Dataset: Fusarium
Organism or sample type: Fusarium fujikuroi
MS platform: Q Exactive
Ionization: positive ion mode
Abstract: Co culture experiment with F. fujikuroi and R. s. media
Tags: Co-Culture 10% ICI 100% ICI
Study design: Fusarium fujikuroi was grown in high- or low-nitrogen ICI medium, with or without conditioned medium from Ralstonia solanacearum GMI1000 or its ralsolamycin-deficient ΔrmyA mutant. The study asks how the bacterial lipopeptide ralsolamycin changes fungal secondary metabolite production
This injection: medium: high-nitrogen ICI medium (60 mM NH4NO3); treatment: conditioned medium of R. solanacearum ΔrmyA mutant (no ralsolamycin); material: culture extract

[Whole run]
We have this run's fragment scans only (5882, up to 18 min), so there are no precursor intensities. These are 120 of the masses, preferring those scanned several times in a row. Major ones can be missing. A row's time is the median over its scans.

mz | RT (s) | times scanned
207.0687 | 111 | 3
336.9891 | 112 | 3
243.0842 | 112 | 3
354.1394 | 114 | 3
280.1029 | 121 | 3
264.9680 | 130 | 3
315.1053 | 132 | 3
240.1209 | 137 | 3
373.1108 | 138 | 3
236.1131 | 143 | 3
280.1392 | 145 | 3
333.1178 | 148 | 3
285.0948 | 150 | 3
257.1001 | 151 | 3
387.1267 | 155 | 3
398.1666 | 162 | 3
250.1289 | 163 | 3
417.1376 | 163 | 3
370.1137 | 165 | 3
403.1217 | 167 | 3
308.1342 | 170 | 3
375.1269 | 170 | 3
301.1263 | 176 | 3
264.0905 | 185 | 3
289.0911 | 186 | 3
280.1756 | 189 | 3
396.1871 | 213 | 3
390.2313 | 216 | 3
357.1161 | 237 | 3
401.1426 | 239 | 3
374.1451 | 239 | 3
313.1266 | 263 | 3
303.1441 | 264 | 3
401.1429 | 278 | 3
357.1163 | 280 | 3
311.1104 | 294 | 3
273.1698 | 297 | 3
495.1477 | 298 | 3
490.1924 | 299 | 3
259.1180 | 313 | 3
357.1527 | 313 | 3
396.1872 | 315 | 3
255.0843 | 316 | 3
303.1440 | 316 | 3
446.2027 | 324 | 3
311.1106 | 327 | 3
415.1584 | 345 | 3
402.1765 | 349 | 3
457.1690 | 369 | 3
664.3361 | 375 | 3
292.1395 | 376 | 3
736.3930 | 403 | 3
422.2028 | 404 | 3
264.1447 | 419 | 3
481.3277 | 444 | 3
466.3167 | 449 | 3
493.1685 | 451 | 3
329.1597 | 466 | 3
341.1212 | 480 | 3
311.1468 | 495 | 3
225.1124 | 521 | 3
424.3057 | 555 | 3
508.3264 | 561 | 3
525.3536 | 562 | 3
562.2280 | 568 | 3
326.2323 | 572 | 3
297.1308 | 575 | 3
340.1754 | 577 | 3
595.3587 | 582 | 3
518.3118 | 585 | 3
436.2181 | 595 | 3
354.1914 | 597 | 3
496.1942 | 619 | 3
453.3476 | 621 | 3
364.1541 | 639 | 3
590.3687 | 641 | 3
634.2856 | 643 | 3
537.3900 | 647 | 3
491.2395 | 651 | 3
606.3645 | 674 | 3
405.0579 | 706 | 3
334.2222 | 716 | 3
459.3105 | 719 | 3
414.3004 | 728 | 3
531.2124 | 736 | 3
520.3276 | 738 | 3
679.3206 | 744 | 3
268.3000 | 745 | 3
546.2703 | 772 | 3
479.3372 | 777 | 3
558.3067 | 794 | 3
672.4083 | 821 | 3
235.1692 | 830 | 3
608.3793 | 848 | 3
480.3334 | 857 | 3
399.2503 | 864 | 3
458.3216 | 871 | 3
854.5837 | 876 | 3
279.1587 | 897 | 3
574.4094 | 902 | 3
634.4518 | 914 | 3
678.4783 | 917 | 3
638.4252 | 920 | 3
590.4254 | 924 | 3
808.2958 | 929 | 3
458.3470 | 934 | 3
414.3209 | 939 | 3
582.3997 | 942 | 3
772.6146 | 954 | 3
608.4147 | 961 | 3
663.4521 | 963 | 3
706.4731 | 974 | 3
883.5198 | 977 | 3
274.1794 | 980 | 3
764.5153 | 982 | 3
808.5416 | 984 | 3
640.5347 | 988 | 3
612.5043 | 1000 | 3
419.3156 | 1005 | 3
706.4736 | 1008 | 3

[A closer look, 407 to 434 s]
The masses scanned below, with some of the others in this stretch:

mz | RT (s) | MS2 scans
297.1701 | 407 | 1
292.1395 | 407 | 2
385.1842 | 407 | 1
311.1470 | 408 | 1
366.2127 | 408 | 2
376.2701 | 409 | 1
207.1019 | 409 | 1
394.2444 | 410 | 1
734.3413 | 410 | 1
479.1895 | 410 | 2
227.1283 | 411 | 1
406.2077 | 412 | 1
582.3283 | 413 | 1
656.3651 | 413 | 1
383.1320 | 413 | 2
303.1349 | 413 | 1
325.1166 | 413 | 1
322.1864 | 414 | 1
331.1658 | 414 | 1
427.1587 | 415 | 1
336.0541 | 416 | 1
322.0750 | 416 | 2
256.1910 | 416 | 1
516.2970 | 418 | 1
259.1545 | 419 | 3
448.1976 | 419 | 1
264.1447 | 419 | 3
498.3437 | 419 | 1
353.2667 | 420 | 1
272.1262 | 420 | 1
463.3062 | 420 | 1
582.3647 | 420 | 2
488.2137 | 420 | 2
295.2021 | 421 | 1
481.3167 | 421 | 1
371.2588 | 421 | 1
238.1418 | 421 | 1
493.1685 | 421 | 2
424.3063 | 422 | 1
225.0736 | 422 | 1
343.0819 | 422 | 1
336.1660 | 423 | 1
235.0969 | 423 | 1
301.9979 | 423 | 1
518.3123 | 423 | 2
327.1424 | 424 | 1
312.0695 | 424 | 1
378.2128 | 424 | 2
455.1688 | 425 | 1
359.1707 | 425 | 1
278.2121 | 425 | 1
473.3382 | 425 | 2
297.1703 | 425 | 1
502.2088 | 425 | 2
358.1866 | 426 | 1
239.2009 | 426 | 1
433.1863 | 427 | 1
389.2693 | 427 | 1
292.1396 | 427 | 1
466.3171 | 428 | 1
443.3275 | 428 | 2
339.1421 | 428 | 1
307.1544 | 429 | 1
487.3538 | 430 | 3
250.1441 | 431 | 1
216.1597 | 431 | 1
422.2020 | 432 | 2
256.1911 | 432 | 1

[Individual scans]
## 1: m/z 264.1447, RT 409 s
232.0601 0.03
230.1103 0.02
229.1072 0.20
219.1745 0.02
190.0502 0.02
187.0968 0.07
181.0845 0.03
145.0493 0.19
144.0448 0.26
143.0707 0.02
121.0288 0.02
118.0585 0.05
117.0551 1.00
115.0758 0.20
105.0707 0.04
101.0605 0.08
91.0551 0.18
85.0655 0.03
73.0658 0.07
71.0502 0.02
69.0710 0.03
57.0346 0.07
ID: The ion is C11H22NO6+.
Annotated peaks: 229.1072: C11H17O5+ (H2O + NH3 lost); 187.0968: C9H15O4+ (C2H7NO2 lost); 145.0493: C6H9O4+; 117.0551: C5H9O3+; 115.0758: C6H11O2+; 101.0605: C5H9O2+; 91.0551: C7H7+; 73.0658: C4H9O+; 57.0346: C3H5O+

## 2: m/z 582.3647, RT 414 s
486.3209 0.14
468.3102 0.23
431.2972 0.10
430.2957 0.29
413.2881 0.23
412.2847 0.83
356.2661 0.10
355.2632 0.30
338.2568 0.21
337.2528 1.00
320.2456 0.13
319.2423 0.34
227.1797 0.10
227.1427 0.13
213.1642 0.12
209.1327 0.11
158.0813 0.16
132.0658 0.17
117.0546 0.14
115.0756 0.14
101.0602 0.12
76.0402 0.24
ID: Small ions: 132.0658 C5H10NO3+, 117.0546 C5H9O3+, 76.0402 C2H6NO2+.

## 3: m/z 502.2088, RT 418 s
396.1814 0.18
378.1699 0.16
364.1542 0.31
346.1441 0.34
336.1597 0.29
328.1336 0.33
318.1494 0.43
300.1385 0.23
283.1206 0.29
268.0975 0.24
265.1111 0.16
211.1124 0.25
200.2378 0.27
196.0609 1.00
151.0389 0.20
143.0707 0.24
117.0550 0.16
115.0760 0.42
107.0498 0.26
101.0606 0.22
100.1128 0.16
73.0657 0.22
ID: Tentative composition C26H32NO9+. This scan alone may not settle the call.
Annotated peaks: 396.1814: C23H26NO5+; 378.1699: C23H24NO4+; 364.1542: C22H22NO4+; 346.1441: C19H22O6+•; 336.1597: C21H22NO3+; 328.1336: C19H20O5+•; 318.1494: C21H20NO2+; 300.1385: C18H20O4+•; 268.0975: C16H14NO3+; 265.1111: C17H15NO2+•; 211.1124: C15H15O+; 196.0609: C9H10NO4+; 151.0389: C8H7O3+; 117.0550: C5H9O3+; 115.0760: C6H11O2+; 107.0498: C7H7O+; 101.0606: C5H9O2+; 100.1128: C6H14N+; 73.0657: C4H9O+

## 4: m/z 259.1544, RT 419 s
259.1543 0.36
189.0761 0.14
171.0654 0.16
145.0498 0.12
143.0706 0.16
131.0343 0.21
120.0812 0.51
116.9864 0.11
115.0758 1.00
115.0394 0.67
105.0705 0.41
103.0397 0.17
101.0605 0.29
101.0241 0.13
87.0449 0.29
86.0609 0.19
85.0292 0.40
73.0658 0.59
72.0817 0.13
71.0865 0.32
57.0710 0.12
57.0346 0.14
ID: Small ions: 120.0812 C8H10N+, 115.0394 C5H7O3+, 103.0397 C4H7O3+, 101.0605 C5H9O2+, 101.0241 C4H5O3+, 87.0449 C4H7O2+, 86.0609 C4H8NO+, 85.0292 C4H5O2+, 73.0658 C4H9O+, 72.0817 C4H10N+, 71.0865 C5H11+, 57.0710 C4H9+, 57.0346 C3H5O+. Possible markers: 120.0812 (phenylalanine immonium).

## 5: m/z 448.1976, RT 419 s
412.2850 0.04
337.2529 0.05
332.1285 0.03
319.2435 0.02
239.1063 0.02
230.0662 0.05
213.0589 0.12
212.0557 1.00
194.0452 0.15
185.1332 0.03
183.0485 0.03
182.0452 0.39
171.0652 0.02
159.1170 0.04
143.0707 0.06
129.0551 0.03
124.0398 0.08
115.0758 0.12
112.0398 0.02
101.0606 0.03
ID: Tentative formulas, best first: C23H30NO8+ 0.36.

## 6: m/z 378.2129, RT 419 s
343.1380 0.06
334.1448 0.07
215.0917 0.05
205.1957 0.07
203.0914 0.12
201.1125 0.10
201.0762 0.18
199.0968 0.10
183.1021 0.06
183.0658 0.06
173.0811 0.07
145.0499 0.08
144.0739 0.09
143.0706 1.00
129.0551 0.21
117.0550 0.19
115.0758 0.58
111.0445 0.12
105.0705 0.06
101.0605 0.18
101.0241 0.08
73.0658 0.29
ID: Ion C17H32NO8+, likely [M+NH4]+ of C17H28O8; structure open.
Annotated peaks: 215.0917: C10H15O5+; 205.1957: C15H25+; 203.0914: C9H15O5+; 201.1125: C10H17O4+; 201.0762: C9H13O5+; 199.0968: C10H15O4+; 183.1021: C10H15O3+; 183.0658: C9H11O4+; 173.0811: C8H13O4+; 145.0499: C6H9O4+; 129.0551: C6H9O3+; 117.0550: C5H9O3+; 115.0758: C6H11O2+; 111.0445: C6H7O2+; 105.0705: C8H9+; 101.0605: C5H9O2+; 101.0241: C4H5O3+; 73.0658: C4H9O+

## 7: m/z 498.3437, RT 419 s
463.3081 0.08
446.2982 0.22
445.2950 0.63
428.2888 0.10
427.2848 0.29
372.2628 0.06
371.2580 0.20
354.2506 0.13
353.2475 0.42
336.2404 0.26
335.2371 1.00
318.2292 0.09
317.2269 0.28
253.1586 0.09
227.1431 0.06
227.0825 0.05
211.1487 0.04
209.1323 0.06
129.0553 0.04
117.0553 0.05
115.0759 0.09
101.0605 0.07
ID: Ion C27H48NO7+, likely [M+NH4]+ of C27H44O7; structure open. Class: Steroids and steroid derivatives.
Structure candidates for C27H44O7 [M+NH4]+, most likely first: CC(CCC(=O)OCC(O)CO)C1CCC2C3C(=O)CC4CC(O)CCC4(C)C3CC(O)C12C (in silico), p=0.20; none of these, p=0.80
Annotated peaks: 463.3081: C27H43O6+ (H2O + NH3 lost); 445.2950: C27H41O5+ (2 H2O + NH3 lost); 427.2848: C27H39O4+; 371.2580: C24H35O3+; 353.2475: C24H33O2+; 335.2371: C24H31O+; 253.1586: C18H21O+; 227.1431: C16H19O+; 209.1323: C16H17+; 129.0553: C6H9O3+; 117.0553: C5H9O3+; 115.0759: C6H11O2+; 101.0605: C5H9O2+

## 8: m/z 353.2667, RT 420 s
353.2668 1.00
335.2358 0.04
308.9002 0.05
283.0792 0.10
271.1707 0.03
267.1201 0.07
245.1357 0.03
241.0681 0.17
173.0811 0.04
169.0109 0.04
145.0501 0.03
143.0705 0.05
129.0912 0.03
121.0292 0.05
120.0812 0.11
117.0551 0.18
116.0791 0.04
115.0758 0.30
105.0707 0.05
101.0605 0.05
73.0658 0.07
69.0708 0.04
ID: Small ions: 120.0812 C8H10N+, 117.0551 C5H9O3+, 105.0707 C8H9+, 101.0605 C5H9O2+, 73.0658 C4H9O+, 69.0708 C5H9+. Possible markers: 120.0812 (phenylalanine immonium).

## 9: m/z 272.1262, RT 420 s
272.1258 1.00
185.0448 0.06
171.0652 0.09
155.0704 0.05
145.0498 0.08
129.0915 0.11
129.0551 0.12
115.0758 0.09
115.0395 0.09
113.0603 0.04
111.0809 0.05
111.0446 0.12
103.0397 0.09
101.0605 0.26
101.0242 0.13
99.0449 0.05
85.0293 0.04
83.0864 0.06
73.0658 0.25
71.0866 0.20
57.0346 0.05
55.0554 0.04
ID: Ion C14H19NNaO3+, likely [M+Na]+ of C14H19NO3; structure open. This ion alone may not settle the call.
Annotated peaks: 272.1258: C14H19NNaO3+ precursor; 185.0448: C9H8NNaO2+•; 171.0652: C9H10NNaO+•; 155.0704: C8H11O3+; 145.0498: C7H8NNaO+•; 129.0915: C7H13O2+; 129.0551: C6H9O3+; 115.0758: C6H11O2+; 115.0395: C5H7O3+; 113.0603: C6H9O2+; 111.0809: C7H11O+; 111.0446: C6H7O2+; 103.0397: C4H7O3+; 101.0605: C5H9O2+; 101.0242: C4H5O3+; 99.0449: C5H7O2+; 85.0293: C4H5O2+; 83.0864: C6H11+; 73.0658: C4H9O+; 71.0866: C5H11+; 57.0346: C3H5O+; 55.0554: C4H7+

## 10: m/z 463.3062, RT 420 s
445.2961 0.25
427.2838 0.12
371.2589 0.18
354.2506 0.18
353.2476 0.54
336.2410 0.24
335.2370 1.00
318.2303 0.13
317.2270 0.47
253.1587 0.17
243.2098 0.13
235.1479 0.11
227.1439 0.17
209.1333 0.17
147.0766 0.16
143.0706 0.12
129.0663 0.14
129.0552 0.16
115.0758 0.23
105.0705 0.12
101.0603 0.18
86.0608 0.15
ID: Appears at about the same time as scan 7, and the two masses fit one molecule, C27H44O7, as [M+NH4]+ there and [M+H-H2O]+ here. So this ion is probably C27H43O6+.
Annotated peaks: 445.2961: C27H41O5+ (H2O lost); 427.2838: C27H39O4+ (2 H2O lost); 371.2589: C24H35O3+ (C3H8O3 lost); 353.2476: C24H33O2+; 335.2370: C24H31O+; 317.2270: C24H29+; 253.1587: C18H21O+; 235.1479: C18H19+; 227.1439: C16H19O+; 209.1333: C16H17+; 129.0552: C6H9O3+; 115.0758: C6H11O2+; 105.0705: C8H9+; 101.0603: C5H9O2+

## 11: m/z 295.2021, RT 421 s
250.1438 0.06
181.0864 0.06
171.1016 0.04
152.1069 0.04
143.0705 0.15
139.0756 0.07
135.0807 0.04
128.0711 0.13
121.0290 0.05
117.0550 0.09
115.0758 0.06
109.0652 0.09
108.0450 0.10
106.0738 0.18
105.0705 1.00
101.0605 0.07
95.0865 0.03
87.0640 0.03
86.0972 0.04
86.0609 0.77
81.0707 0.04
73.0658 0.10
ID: Ion C16H27N2O3+, likely [M+NH4]+ of C16H23NO3; structure open.
Annotated peaks: 250.1438: C14H20NO3+ (C2H7N lost); 181.0864: C10H13O3+; 152.1069: C9H14NO+; 139.0756: C8H11O2+; 135.0807: C9H11O+; 128.0711: C6H10NO2+; 121.0290: C7H5O2+; 117.0550: C5H9O3+; 115.0758: C6H11O2+; 109.0652: C7H9O+; 108.0450: C6H6NO+; 105.0705: C8H9+; 101.0605: C5H9O2+; 86.0972: C5H12N+; 86.0609: C4H8NO+; 73.0658: C4H9O+

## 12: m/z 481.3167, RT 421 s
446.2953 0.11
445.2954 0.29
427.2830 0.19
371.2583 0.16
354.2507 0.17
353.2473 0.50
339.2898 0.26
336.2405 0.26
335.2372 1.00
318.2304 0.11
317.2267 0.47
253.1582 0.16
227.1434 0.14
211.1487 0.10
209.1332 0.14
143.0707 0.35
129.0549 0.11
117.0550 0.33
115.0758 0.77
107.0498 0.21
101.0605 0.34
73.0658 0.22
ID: Comes out with scan 7, and the two masses fit one molecule, C27H44O7, as [M+NH4]+ there and [M+H]+ here. That would make the ion C27H45O7+.
Annotated peaks: 445.2954: C27H41O5+ (2 H2O lost); 371.2583: C24H35O3+; 353.2473: C24H33O2+; 339.2898: C21H39O3+; 335.2372: C24H31O+; 317.2267: C24H29+; 253.1582: C18H21O+; 227.1434: C16H19O+; 211.1487: C16H19+; 209.1332: C16H17+; 129.0549: C6H9O3+; 117.0550: C5H9O3+; 115.0758: C6H11O2+; 107.0498: C7H7O+; 101.0605: C5H9O2+; 73.0658: C4H9O+

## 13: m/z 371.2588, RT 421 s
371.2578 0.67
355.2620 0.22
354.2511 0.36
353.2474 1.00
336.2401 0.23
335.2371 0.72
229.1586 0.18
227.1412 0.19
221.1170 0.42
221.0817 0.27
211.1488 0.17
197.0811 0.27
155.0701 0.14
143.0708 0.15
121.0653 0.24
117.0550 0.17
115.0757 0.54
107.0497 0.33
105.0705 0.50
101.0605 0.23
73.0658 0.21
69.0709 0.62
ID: The ion is C24H35O3+. Class: Steroids and steroid derivatives. Possibly formed in the source.
Annotated peaks: 371.2578: C24H35O3+ precursor; 353.2474: C24H33O2+ (H2O lost); 335.2371: C24H31O+ (2 H2O lost); 229.1586: C16H21O+; 221.1170: C13H17O3+; 211.1488: C16H19+; 155.0701: C8H11O3+; 121.0653: C8H9O+; 117.0550: C5H9O3+; 115.0757: C6H11O2+; 107.0497: C7H7O+; 105.0705: C8H9+; 101.0605: C5H9O2+; 73.0658: C4H9O+; 69.0709: C5H9+

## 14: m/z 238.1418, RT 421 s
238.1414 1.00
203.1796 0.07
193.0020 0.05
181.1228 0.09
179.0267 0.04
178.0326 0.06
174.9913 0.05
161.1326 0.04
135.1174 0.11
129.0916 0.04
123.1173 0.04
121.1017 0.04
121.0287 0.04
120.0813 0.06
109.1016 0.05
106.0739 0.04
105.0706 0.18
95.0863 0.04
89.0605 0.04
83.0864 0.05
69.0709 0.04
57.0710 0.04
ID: Small ions: 123.1173 C9H15+, 109.1016 C8H13+, 95.0863 C7H11+, 89.0605 C4H9O2+, 83.0864 C6H11+, 69.0709 C5H9+, 57.0710 C4H9+. Possible markers: 89.0605 (polyethylene glycol unit).

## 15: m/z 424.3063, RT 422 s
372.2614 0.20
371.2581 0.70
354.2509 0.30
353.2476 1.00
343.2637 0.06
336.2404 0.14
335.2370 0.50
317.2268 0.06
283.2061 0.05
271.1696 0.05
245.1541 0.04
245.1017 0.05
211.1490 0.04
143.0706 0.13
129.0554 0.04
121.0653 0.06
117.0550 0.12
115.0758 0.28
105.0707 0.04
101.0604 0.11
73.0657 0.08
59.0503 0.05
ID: [M+NH4]+ of C24H38O5; probably 3-Dehydrocholic acid, CC(CCC(=O)O)C1CCC2C3C(O)CC4CC(=O)CCC4(C)C3CC(O)C12C or a near isomer.
Structure candidates for C24H38O5 [M+NH4]+, most likely first: 3-Dehydrocholic acid, CC(CCC(=O)O)C1CCC2C3C(O)CC4CC(=O)CCC4(C)C3CC(O)C12C, p=0.18; none of these, p=0.82
Annotated peaks: 371.2581: C24H35O3+ (2 H2O + NH3 lost); 353.2476: C24H33O2+; 343.2637: C23H35O2+; 335.2370: C24H31O+; 211.1490: C16H19+; 129.0554: C6H9O3+; 121.0653: C8H9O+; 117.0550: C5H9O3+; 115.0758: C6H11O2+; 105.0707: C8H9+; 101.0604: C5H9O2+; 73.0657: C4H9O+; 59.0503: C3H7O+

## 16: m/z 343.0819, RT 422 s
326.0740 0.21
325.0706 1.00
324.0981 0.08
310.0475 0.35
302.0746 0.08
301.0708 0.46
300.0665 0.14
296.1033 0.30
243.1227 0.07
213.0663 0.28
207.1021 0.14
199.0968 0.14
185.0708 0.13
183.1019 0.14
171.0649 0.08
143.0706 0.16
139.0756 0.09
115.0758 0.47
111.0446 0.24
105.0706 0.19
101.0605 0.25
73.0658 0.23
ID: Tentative composition C18H15O7+.

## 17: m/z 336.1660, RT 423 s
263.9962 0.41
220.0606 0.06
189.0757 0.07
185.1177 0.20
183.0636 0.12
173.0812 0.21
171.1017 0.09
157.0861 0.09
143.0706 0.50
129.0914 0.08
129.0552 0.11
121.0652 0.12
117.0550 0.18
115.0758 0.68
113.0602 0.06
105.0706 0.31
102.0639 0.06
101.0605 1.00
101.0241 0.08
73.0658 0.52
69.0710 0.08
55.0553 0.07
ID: Tentative formulas, best first: C14H26NO8+ 0.58. If right, neutral C14H22O8, [M+NH4]+. Assuming C14H26NO8+: fragments: 220.0606 C11H10NO4+, 189.0757 C8H13O5+, 185.1177 C10H17O3+, 173.0812 C8H13O4+, 171.1017 C9H15O3+, 157.0861 C8H13O3+, 129.0914 C7H13O2+, 129.0552 C6H9O3+, 121.0652 C8H9O+, 117.0550 C5H9O3+, 115.0758 C6H11O2+, 113.0602 C6H9O2+, 105.0706 C8H9+, 101.0605 C5H9O2+, 101.0241 C4H5O3+, 73.0658 C4H9O+, 69.0710 C5H9+, 55.0553 C4H7+.

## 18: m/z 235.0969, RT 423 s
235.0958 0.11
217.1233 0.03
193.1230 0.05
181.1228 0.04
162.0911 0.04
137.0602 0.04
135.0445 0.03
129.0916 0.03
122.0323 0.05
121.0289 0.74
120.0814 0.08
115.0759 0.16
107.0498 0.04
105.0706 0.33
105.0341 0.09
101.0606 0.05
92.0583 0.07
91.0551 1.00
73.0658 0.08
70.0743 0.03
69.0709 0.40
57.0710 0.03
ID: The ion is C13H15O4+.
Annotated peaks: 235.0958: C13H15O4+ precursor; 121.0289: C7H5O2+; 115.0759: C6H11O2+; 105.0706: C8H9+; 105.0341: C7H5O+; 101.0606: C5H9O2+; 91.0551: C7H7+; 73.0658: C4H9O+; 69.0709: C5H9+

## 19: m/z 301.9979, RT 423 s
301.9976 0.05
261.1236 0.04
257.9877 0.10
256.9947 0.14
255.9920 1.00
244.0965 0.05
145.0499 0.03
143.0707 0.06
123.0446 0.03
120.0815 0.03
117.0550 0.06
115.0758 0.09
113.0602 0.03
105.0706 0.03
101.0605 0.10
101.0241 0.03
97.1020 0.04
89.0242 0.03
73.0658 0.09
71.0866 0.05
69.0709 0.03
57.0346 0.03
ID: Ion C12H10Cl2NO4+, likely [M+H]+ of C12H9Cl2NO4; structure open.
Annotated peaks: 301.9976: C12H10Cl2NO4+ precursor; 255.9920: C11H8Cl2NO2+ (CH2O2 lost)

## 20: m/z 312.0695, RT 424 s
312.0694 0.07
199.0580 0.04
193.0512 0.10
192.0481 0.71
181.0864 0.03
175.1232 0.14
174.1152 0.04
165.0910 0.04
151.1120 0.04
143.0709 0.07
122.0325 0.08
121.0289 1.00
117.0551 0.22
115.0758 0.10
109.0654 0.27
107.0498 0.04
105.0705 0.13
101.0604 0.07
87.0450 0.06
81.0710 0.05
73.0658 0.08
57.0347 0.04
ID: Tentative formulas, best first: C11H15NNaO8+ 0.29. Small ions: 117.0551 C5H9O3+, 105.0705 C8H9+, 101.0604 C5H9O2+, 87.0450 C4H7O2+, 81.0710 C6H9+, 73.0658 C4H9O+.

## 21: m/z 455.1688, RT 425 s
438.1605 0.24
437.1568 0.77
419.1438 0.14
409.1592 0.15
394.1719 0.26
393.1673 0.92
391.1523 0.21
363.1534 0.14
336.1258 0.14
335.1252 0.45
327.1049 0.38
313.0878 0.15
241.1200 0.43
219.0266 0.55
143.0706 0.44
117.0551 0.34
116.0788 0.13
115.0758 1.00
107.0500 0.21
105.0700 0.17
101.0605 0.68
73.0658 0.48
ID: Tentative composition C23H28NaO8+.
Annotated peaks: 437.1568: C23H26NaO7+ (H2O lost); 393.1673: C22H26NaO5+ (CH2O3 lost); 391.1523: C22H24NaO5+ (CH2O2 + H2O lost); 335.1252: C19H20NaO4+; 313.0878: C21H13O3+; 241.1200: C14H18NaO2+; 219.0266: C9H8NaO5+; 117.0551: C5H9O3+; 115.0758: C6H11O2+; 107.0500: C7H7O+; 105.0700: C8H9+; 101.0605: C5H9O2+; 73.0658: C4H9O+

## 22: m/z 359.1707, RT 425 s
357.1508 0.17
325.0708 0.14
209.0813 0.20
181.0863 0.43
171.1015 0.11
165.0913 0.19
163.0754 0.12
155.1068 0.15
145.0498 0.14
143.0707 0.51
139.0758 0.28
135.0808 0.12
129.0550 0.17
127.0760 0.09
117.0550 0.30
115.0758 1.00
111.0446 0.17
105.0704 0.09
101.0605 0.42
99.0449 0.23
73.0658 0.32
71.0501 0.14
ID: Tentative formulas, best first: C17H27O8+ 0.55. If right, neutral C17H26O8, [M+H]+. Assuming C17H27O8+: assigned ions: 209.0813 C11H13O4+, 181.0863 C10H13O3+, 171.1015 C9H15O3+, 165.0913 C10H13O2+, 163.0754 C10H11O2+, 155.1068 C9H15O2+, 145.0498 C6H9O4+, 139.0758 C8H11O2+, 135.0808 C9H11O+, 129.0550 C6H9O3+, 127.0760 C7H11O2+, 117.0550 C5H9O3+, 115.0758 C6H11O2+, 111.0446 C6H7O2+, 105.0704 C8H9+, 101.0605 C5H9O2+, 99.0449 C5H7O2+, 73.0658 C4H9O+, 71.0501 C4H7O+.

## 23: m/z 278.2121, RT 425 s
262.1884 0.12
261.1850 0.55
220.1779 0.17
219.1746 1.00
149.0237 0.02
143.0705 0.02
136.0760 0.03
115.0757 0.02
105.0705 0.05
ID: Tentative composition C17H28NO2+.
Annotated peaks: 261.1850: C17H25O2+ (NH3 lost); 219.1746: C15H23O+ (C2H5NO lost); 105.0705: C8H9+

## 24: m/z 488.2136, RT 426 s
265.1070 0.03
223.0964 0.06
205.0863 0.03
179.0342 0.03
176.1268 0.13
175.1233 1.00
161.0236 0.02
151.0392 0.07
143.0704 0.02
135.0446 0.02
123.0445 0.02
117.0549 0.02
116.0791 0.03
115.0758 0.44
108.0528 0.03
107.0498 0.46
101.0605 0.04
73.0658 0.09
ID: Tentative composition C22H34NO11+. This ion alone may not settle the call.

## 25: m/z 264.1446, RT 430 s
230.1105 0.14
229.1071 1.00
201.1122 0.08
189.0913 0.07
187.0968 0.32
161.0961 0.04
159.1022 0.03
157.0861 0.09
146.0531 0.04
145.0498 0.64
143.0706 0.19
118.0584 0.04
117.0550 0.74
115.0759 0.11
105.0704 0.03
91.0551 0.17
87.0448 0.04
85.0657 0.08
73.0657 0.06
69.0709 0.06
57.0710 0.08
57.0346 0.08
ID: Ion C11H22NO6+, likely [M+NH4]+ of C11H18O6; structure open.
Annotated peaks: 229.1071: C11H17O5+ (H2O + NH3 lost); 201.1122: C10H17O4+ (CH5NO2 lost); 187.0968: C9H15O4+ (C2H7NO2 lost); 157.0861: C8H13O3+; 145.0498: C6H9O4+; 117.0550: C5H9O3+; 115.0759: C6H11O2+; 91.0551: C7H7+; 87.0448: C4H7O2+; 85.0657: C5H9O+; 73.0657: C4H9O+; 69.0709: C5H9+; 57.0710: C4H9+; 57.0346: C3H5O+

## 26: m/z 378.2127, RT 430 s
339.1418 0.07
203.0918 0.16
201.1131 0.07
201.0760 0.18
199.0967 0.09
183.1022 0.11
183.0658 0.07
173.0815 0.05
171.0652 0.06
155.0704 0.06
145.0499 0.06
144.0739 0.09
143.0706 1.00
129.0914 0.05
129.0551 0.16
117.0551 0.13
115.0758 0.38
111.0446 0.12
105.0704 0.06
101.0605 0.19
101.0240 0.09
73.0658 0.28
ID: Ion C17H32NO8+, likely [M+NH4]+ of C17H28O8; structure open.
Annotated peaks: 203.0918: C9H15O5+; 201.1131: C10H17O4+; 201.0760: C9H13O5+; 199.0967: C10H15O4+; 183.1022: C10H15O3+; 183.0658: C9H11O4+; 173.0815: C8H13O4+; 171.0652: C8H11O4+; 155.0704: C8H11O3+; 145.0499: C6H9O4+; 129.0914: C7H13O2+; 129.0551: C6H9O3+; 117.0551: C5H9O3+; 115.0758: C6H11O2+; 111.0446: C6H7O2+; 105.0704: C8H9+; 101.0605: C5H9O2+; 101.0240: C4H5O3+; 73.0658: C4H9O+

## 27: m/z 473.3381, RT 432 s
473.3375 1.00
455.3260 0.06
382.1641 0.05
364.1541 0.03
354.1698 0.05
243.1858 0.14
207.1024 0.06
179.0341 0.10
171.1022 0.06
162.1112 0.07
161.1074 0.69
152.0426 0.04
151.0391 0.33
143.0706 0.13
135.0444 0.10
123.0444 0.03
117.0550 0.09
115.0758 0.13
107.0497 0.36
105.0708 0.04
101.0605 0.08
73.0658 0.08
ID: Tentative formulas, best first: C28H45N2O4+ 0.61. Assuming C28H45N2O4+: fragment formulas: 455.3260 C28H43N2O3+, 243.1858 C16H23N2+, 207.1024 C12H15O3+, 179.0341 C9H7O4+, 171.1022 C9H15O3+, 161.1074 C10H13N2+, 151.0391 C8H7O3+, 135.0444 C8H7O2+, 123.0444 C7H7O2+, 117.0550 C5H9O3+, 115.0758 C6H11O2+, 107.0497 C7H7O+, 105.0708 C8H9+, 101.0605 C5H9O2+, 73.0658 C4H9O+.

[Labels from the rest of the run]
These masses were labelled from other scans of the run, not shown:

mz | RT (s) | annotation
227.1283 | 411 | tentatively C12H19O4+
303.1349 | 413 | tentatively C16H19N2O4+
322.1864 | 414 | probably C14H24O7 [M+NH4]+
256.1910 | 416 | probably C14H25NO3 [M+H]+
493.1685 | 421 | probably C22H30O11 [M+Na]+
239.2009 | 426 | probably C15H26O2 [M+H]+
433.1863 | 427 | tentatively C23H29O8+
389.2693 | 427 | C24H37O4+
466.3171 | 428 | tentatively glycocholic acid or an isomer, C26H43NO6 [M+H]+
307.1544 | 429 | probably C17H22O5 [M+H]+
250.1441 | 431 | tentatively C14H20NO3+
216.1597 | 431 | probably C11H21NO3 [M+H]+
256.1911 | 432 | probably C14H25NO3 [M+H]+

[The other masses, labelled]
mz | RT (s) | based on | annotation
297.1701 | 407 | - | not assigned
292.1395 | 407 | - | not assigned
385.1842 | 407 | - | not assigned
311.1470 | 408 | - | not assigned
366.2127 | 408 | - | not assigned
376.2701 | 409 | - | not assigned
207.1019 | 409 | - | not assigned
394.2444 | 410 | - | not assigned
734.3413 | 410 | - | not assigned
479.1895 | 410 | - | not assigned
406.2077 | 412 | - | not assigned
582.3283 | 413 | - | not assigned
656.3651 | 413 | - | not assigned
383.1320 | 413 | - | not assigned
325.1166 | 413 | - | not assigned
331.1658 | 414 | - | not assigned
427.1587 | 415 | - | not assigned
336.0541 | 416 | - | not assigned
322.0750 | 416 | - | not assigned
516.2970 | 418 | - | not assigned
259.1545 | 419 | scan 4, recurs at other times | not assigned (perhaps background, or a peak's tail)
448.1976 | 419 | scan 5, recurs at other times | not assigned (perhaps background, or a peak's tail)
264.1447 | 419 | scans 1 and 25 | probably C11H18O6 [M+NH4]+
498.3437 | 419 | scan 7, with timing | probably [M+NH4]+ of the molecule that gives 481.3167 (C27H44O7)
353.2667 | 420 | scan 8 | not assigned
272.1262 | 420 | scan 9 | probably C14H19NO3 [M+Na]+
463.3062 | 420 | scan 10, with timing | probably [M+H-H2O]+ of the molecule that gives 481.3167 (C27H44O7)
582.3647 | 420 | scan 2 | not assigned
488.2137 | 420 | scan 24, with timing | probably [M+NH4]+ of the molecule that gives 493.1685 (C22H30O11)
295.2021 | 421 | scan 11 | probably C16H23NO3 [M+NH4]+
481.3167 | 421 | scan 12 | probably C27H44O7 [M+H]+
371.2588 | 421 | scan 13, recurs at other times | C24H35O3+ (perhaps background, or a peak's tail)
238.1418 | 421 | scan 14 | not assigned
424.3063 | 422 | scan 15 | likely 3-Dehydrocholic acid or an isomer, C24H38O5 [M+NH4]+
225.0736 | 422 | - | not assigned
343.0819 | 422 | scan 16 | tentatively C18H15O7+
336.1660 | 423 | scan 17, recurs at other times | not assigned (perhaps background, or a peak's tail)
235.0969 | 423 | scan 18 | C13H15O4+
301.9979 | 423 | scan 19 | probably C12H9Cl2NO4 [M+H]+
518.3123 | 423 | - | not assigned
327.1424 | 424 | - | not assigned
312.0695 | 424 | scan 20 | not assigned
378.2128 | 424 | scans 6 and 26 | probably C17H28O8 [M+NH4]+
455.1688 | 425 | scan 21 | tentatively C23H28NaO8+
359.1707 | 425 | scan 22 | not assigned
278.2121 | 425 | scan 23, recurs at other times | tentatively C17H28NO2+ (perhaps background, or a peak's tail)
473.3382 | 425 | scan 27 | not assigned
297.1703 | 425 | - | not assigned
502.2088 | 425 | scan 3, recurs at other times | tentatively C26H32NO9+ (perhaps background, or a peak's tail)
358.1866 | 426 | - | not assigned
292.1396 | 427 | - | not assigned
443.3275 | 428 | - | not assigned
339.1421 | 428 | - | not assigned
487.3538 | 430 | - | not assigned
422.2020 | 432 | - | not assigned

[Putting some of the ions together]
- At 421 s, 3 masses probably come from one molecule, C27H44O7: 481.3167 [M+H]+, 498.3437 [M+NH4]+ and 463.3062 [M+H-H2O]+.
- At 421 s, 2 masses probably come from one molecule, C22H30O11: 493.1685 [M+Na]+ and 488.2137 [M+NH4]+.